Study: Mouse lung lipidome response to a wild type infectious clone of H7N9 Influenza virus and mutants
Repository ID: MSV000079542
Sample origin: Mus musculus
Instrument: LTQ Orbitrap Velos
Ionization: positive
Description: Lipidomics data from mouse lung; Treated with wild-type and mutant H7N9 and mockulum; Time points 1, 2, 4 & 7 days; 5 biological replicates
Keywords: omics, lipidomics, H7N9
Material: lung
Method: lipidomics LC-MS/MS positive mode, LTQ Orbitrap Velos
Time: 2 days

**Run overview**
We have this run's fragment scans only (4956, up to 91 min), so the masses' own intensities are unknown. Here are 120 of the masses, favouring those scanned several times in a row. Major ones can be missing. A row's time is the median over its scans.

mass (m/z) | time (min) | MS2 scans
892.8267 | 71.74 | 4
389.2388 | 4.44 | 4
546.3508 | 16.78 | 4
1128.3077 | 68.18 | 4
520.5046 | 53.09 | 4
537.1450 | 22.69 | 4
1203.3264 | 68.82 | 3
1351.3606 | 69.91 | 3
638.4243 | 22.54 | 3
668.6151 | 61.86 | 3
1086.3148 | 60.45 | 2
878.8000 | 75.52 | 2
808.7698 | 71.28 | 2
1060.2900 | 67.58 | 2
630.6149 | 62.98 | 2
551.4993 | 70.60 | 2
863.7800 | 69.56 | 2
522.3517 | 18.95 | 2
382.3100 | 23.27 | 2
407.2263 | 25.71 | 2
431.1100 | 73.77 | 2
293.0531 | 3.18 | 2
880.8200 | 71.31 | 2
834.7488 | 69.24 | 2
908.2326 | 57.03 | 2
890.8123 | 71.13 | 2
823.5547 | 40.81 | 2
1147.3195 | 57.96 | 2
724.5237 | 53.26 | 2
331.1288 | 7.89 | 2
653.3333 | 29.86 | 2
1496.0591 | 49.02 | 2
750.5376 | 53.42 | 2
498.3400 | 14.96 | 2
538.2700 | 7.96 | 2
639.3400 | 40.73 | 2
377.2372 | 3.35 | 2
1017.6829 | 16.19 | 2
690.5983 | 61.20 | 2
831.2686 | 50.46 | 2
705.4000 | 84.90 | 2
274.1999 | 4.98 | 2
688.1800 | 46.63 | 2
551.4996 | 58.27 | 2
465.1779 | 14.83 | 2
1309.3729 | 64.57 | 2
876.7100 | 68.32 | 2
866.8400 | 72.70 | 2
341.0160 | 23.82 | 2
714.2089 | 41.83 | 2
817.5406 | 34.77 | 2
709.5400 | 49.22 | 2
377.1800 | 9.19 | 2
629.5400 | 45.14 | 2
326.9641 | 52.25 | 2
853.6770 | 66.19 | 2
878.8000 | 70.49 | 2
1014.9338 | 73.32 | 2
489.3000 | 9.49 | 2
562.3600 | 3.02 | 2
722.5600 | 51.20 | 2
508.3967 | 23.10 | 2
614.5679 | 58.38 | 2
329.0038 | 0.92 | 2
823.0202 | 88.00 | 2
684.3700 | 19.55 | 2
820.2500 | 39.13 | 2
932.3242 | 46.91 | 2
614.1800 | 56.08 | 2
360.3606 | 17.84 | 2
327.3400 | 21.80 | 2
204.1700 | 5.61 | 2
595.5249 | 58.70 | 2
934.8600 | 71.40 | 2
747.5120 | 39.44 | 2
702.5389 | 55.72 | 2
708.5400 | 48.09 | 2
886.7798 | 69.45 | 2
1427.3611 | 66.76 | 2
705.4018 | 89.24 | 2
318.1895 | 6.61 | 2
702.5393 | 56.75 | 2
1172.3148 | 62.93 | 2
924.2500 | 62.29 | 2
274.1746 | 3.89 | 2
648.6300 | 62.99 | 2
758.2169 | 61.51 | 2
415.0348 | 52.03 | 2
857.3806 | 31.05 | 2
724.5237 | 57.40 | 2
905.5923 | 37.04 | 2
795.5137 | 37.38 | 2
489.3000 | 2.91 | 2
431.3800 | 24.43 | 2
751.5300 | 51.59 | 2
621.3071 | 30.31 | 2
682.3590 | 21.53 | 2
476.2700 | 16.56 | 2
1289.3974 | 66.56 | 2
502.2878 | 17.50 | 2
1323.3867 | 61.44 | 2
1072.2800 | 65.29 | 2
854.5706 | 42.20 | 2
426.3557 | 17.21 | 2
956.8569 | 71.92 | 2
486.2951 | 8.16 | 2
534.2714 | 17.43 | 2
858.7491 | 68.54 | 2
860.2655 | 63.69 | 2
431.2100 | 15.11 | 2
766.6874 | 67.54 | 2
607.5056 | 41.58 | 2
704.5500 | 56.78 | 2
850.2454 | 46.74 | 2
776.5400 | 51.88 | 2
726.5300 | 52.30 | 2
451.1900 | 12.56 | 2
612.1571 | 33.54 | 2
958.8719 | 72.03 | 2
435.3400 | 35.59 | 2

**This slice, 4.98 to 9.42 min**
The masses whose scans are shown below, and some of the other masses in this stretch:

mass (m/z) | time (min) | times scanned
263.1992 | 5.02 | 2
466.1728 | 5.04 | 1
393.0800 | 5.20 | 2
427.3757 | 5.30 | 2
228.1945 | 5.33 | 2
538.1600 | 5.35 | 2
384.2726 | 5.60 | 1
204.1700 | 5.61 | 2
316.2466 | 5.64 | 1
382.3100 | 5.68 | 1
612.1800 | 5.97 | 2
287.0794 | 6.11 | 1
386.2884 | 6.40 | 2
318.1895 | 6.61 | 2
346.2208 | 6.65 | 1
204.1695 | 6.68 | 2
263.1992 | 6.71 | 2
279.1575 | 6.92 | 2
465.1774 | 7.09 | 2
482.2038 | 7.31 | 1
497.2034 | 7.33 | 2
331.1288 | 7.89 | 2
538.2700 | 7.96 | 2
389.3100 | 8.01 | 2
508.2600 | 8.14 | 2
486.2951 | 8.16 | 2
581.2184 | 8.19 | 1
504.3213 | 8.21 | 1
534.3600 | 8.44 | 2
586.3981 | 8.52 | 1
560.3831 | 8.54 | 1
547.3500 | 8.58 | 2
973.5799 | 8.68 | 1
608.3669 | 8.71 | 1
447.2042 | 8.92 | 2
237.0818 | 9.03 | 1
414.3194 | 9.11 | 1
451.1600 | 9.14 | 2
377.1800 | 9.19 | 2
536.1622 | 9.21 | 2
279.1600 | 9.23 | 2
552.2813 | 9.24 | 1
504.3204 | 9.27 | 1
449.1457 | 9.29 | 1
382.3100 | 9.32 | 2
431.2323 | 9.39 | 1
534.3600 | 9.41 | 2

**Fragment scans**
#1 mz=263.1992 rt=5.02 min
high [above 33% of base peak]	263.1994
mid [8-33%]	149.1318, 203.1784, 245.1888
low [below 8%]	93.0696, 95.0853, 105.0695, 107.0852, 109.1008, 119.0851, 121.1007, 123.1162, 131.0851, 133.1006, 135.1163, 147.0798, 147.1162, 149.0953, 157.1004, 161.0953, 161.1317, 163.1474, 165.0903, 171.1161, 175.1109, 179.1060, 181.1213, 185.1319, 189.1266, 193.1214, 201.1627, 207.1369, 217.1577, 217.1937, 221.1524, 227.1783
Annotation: Composition C17H27O2+; not identified further.
Peak formulas, by exact mass:
- 93.0696 C7H9+ loss of C10H18O2
- 95.0853 C7H11+ loss of C10H16O2
- 105.0695 C8H9+ loss of C9H18O2
- 107.0852 C8H11+ loss of C9H16O2
- 109.1008 C8H13+ loss of C9H14O2
- 119.0851 C9H11+ loss of C8H16O2
- 121.1007 C9H13+ loss of C8H14O2
- 123.1162 C9H15+ loss of C8H12O2
- 131.0851 C10H11+ loss of C7H16O2
- 133.1006 C10H13+ loss of C7H14O2
- 135.1163 C10H15+ loss of C7H12O2
- 147.0798 C10H11O+ loss of C7H16O
- 147.1162 C11H15+ loss of C6H12O2
- 149.0953 C10H13O+ loss of C7H14O
- 149.1318 C11H17+ loss of C6H10O2
- 161.0953 C11H13O+ loss of C6H14O
- 161.1317 C12H17+ loss of C5H10O2
- 163.1474 C12H19+ loss of C5H8O2
- 165.0903 C10H13O2+ loss of C7H14
- 175.1109 C12H15O+ loss of C5H12O
- 179.1060 C11H15O2+ loss of C6H12
- 181.1213 C11H17O2+ loss of C6H10
- 185.1319 C14H17+
- 189.1266 C13H17O+ loss of C4H10O
- 193.1214 C12H17O2+ loss of C5H10
- 201.1627 C15H21+ loss of C2H6O2
- 203.1784 C15H23+ loss of C2H4O2
- 207.1369 C13H19O2+ loss of C4H8
- 217.1577 C15H21O+ loss of C2H6O
- 217.1937 C16H25+ loss of CH2O2
- 221.1524 C14H21O2+ loss of C3H6
- 227.1783 C17H23+ loss of 2 H2O
- 245.1888 C17H25O+ loss of H2O
- 263.1994 C17H27O2+ precursor

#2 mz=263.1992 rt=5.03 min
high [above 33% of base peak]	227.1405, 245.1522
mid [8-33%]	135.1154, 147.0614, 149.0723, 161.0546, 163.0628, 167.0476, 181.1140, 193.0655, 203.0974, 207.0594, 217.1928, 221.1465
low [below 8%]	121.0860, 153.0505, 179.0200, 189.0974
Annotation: Composition C17H27O2+; not identified further. A better scan would help confirm this. Some main peaks are unassigned, so the spectrum may be mixed.

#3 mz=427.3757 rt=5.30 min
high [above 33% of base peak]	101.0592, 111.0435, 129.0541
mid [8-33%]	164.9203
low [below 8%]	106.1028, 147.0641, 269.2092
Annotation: Likely formula C26H50O4 ([M+H]+, ion C26H51O4+).
Chance of each structure for C26H50O4 [M+H]+:
- bis(8-methylnonyl) hexanedioate, CC(C)CCCCCCCOC(=O)CCCCC(=O)OCCCCCCCC(C)C, p=21%
- didecyl hexanedioate, CCCCCCCCCCOC(=O)CCCCC(=O)OCCCCCCCCCC, p=8%
- bis(5-methyl-2-propan-2-ylhexyl) hexanedioate, CC(C)CCC(COC(=O)CCCCC(=O)OCC(CCC(C)C)C(C)C)C(C)C, p=3%
- something else, p=68%
Peak formulas, by exact mass:
- 101.0592 C5H9O2+
- 111.0435 C6H7O2+
- 129.0541 C6H9O3+
- 147.0641 C6H11O4+
- 269.2092 C16H29O3+ loss of C10H22O

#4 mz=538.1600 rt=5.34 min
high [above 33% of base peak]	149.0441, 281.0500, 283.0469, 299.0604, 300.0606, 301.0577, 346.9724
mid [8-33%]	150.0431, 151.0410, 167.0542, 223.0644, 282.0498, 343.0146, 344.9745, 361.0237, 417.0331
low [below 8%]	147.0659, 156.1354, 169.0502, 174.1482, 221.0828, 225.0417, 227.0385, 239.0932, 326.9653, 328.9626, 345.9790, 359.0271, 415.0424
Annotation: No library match. No formula scored well. Low-mass fragments fit 174.1482 C9H20NO2+, 147.0659 C7H7N4+.

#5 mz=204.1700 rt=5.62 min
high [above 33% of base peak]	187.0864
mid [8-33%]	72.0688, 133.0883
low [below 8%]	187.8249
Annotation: Composition C9H22N3O2+; not identified further. A better scan would help confirm this. Some main peaks are unassigned, so the spectrum may be mixed.

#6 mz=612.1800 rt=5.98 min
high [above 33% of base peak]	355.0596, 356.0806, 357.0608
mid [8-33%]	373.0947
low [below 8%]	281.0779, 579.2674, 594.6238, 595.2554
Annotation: Reads as siloxane background ion. A better scan would help confirm this.

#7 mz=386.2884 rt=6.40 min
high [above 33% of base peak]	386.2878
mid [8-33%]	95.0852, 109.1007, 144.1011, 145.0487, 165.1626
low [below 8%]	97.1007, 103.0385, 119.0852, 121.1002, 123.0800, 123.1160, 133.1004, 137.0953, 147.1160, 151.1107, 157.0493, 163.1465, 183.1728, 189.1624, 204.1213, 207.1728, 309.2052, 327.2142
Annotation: Probably CAR 14:1;O, C21H39NO5, as [M+H]+.
Peak formulas, by exact mass:
- 95.0852 C7H11+
- 97.1007 C7H13+
- 103.0385 C4H7O3+
- 109.1007 C8H13+
- 119.0852 C9H11+
- 121.1002 C9H13+
- 123.0800 C8H11O+
- 123.1160 C9H15+
- 133.1004 C10H13+
- 137.0953 C9H13O+
- 144.1011 C7H14NO2+
- 145.0487 C6H9O4+
- 147.1160 C11H15+
- 151.1107 C10H15O+
- 157.0493 C7H9O4+
- 163.1465 C12H19+
- 165.1626 C12H21+
- 183.1728 C12H23O+
- 189.1624 C14H21+
- 204.1213 C9H18NO4+ loss of C12H22O
- 207.1728 C14H23O+ loss of C7H17NO4
- 309.2052 C18H29O4+
- 327.2142 C18H31O5+ loss of C3H9N
- 386.2878 C21H40NO5+ precursor

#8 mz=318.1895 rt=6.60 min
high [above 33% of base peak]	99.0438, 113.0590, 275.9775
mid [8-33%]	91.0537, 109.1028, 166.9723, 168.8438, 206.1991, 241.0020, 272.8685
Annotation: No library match. No formula scored well. Low-mass fragments fit 99.0438 C5H7O2+, 91.0537 C7H7+. Possible markers: 91.0537 (benzyl or tropylium).

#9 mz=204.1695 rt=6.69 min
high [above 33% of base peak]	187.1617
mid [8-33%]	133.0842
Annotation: Composition C9H22N3O2+; not identified further. A better scan would help confirm this. Some main peaks are unassigned, so the spectrum may be mixed.

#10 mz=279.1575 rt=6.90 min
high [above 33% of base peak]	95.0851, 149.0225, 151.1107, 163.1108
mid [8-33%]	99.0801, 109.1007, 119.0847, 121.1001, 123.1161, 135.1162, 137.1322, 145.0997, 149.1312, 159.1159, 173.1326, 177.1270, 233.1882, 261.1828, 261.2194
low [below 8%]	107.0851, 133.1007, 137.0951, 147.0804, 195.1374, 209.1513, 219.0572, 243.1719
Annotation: Likely formula C16H22O4 ([M+H]+, ion C16H23O4+). Class: Benzene and substituted derivatives. A better scan would help confirm this.
Peak formulas, by exact mass:
- 95.0851 C7H11+ loss of C9H12O4
- 99.0801 C6H11O+ loss of C10H12O3
- 107.0851 C8H11+ loss of C8H12O4
- 109.1007 C8H13+ loss of C8H10O4
- 119.0847 C9H11+ loss of C7H12O4
- 121.1001 C9H13+ loss of C7H10O4
- 123.1161 C9H15+ loss of C7H8O4
- 133.1007 C10H13+ loss of C6H10O4
- 135.1162 C10H15+ loss of C6H8O4
- 137.0951 C9H13O+ loss of C7H10O3
- 137.1322 C10H17+ loss of C6H6O4
- 145.0997 C11H13+ loss of C5H10O4
- 147.0804 C10H11O+ loss of C6H12O3
- 149.0225 C8H5O3+ loss of C8H18O
- 149.1312 C11H17+ loss of C5H6O4
- 151.1107 C10H15O+ loss of C6H8O3
- 159.1159 C12H15+ loss of C4H8O4
- 163.1108 C11H15O+ loss of C5H8O3
- 173.1326 C13H17+ loss of C3H6O4
- 177.1270 C12H17O+ loss of C4H6O3
- 195.1374 C12H19O2+ loss of C4H4O2

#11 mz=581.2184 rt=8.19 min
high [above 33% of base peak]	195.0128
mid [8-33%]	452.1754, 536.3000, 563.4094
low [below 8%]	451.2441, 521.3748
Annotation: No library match. Formula candidates: C22H38N4O12P+ 0.08.

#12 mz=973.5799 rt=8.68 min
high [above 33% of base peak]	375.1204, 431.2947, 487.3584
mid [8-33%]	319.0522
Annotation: Best ion formula, uncertain: C58H87O8P2+. Another ion of the same compound would help confirm this.

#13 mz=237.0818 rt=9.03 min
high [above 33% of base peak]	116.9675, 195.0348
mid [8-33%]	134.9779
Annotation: Reads as inorganic or metal-containing ion.

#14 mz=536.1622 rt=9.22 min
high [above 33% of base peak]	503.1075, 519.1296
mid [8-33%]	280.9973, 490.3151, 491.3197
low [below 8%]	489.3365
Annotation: Reads as siloxane background ion. A better scan would help confirm this.

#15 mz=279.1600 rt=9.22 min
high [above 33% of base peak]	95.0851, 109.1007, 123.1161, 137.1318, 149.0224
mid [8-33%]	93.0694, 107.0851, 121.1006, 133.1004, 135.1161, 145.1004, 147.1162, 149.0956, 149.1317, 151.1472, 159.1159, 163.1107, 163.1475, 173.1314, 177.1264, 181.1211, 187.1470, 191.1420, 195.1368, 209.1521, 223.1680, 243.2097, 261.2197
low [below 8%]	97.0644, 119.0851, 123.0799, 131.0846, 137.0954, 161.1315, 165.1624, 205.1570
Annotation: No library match. Formula candidates: C13H27O4S+ 0.63. If right, neutral C13H26O4S, [M+H]+. Assuming C13H27O4S+: fragments: 209.1521 C13H21O2+, 195.1368 C12H19O2+, 191.1420 C13H19O+, 181.1211 C11H17O2+, 177.1264 C12H17O+, 173.1314 C13H17+, 165.1624 C12H21+, 163.1475 C12H19+, 163.1107 C11H15O+, 161.1315 C12H17+, 159.1159 C12H15+, 151.1472 C11H19+, 149.1317 C11H17+, 149.0956 C10H13O+, 147.1162 C11H15+, 145.1004 C11H13+, 137.1318 C10H17+, 137.0954 C9H13O+, 135.1161 C10H15+, 133.1004 C10H13+, 131.0846 C10H11+, 123.1161 C9H15+, 123.0799 C8H11O+, 121.1006 C9H13+, 119.0851 C9H11+, 109.1007 C8H13+, 107.0851 C8H11+, 97.0644 C6H9O+, 95.0851 C7H11+, 93.0694 C7H9+.

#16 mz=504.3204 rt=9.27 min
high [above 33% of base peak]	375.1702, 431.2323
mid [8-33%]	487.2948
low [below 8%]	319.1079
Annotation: Best ion formula, uncertain: C29H47NO4P+.
Chance of each structure for C29H43O4P [M+NH4]+:
- CC(C)(C)c1cc2c(c(C(C)(C)C)c1)OP(=O)(O)Oc1c(cc(C(C)(C)C)cc1C(C)(C)C)C2, p=39%
- something else, p=61%
Peak formulas, by exact mass:
- 319.1079 C17H20O4P+ loss of C12H27N
- 375.1702 C21H28O4P+ loss of C8H19N
- 431.2323 C25H36O4P+ loss of C4H11N
- 487.2948 C29H44O4P+ loss of NH3

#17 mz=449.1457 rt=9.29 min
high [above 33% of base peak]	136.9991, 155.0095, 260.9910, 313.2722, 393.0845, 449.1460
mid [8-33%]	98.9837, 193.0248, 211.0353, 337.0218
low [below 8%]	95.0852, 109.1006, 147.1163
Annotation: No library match. No formula scored well. Neutral losses: C4H8 to 393.0845. Low-mass fragments fit 147.1163 C11H15+, 109.1006 C8H13+, 95.0852 C7H11+.

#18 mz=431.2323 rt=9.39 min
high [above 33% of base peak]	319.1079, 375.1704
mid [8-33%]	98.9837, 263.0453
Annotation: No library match. Formula candidates: C25H36O4P+ 0.14. Neutral losses: C4H8 to 375.1704.

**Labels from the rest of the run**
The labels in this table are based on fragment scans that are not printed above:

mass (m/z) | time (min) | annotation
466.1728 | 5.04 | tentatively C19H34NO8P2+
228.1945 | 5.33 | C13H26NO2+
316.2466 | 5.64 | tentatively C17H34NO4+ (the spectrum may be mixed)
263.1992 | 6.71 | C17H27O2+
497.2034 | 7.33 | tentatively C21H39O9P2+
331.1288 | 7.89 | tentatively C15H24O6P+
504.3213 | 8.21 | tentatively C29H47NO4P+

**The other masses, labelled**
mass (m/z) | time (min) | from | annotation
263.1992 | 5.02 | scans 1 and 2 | C17H27O2+
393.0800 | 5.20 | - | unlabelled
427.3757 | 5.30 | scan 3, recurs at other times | probably C26H50O4 [M+H]+ (perhaps background, or a peak's tail)
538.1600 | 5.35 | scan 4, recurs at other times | unlabelled (perhaps background, or a peak's tail)
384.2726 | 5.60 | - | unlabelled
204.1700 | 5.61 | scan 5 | probably C9H22N3O2+ (the spectrum may be mixed)
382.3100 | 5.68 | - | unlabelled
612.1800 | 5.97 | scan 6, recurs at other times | probably a siloxane background ion (perhaps background, or a peak's tail)
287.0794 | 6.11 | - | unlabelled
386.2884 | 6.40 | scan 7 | likely CAR 14:1;O, C21H39NO5 [M+H]+
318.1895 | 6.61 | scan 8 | unlabelled
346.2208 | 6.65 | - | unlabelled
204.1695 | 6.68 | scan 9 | probably C9H22N3O2+ (the spectrum may be mixed)
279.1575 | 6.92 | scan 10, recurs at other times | probably C16H22O4 [M+H]+ (perhaps background, or a peak's tail)
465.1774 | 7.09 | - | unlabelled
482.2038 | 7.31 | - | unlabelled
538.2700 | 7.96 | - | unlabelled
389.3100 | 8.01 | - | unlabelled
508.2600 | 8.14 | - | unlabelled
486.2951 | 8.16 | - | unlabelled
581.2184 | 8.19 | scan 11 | unlabelled
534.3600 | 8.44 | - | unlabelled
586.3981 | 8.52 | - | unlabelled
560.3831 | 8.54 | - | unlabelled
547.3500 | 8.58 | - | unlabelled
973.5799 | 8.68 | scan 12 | tentatively C58H87O8P2+
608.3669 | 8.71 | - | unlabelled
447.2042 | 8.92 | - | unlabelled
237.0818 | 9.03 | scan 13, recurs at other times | probably an inorganic or metal-containing ion (perhaps background, or a peak's tail)
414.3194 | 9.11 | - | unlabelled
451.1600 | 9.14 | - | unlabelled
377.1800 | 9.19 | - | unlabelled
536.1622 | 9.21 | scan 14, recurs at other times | probably a siloxane background ion (perhaps background, or a peak's tail)
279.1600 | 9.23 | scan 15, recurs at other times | unlabelled (perhaps background, or a peak's tail)
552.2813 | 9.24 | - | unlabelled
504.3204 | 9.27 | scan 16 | tentatively C29H47NO4P+
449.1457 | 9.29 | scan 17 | unlabelled
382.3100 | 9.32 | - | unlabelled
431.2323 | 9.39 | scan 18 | unlabelled
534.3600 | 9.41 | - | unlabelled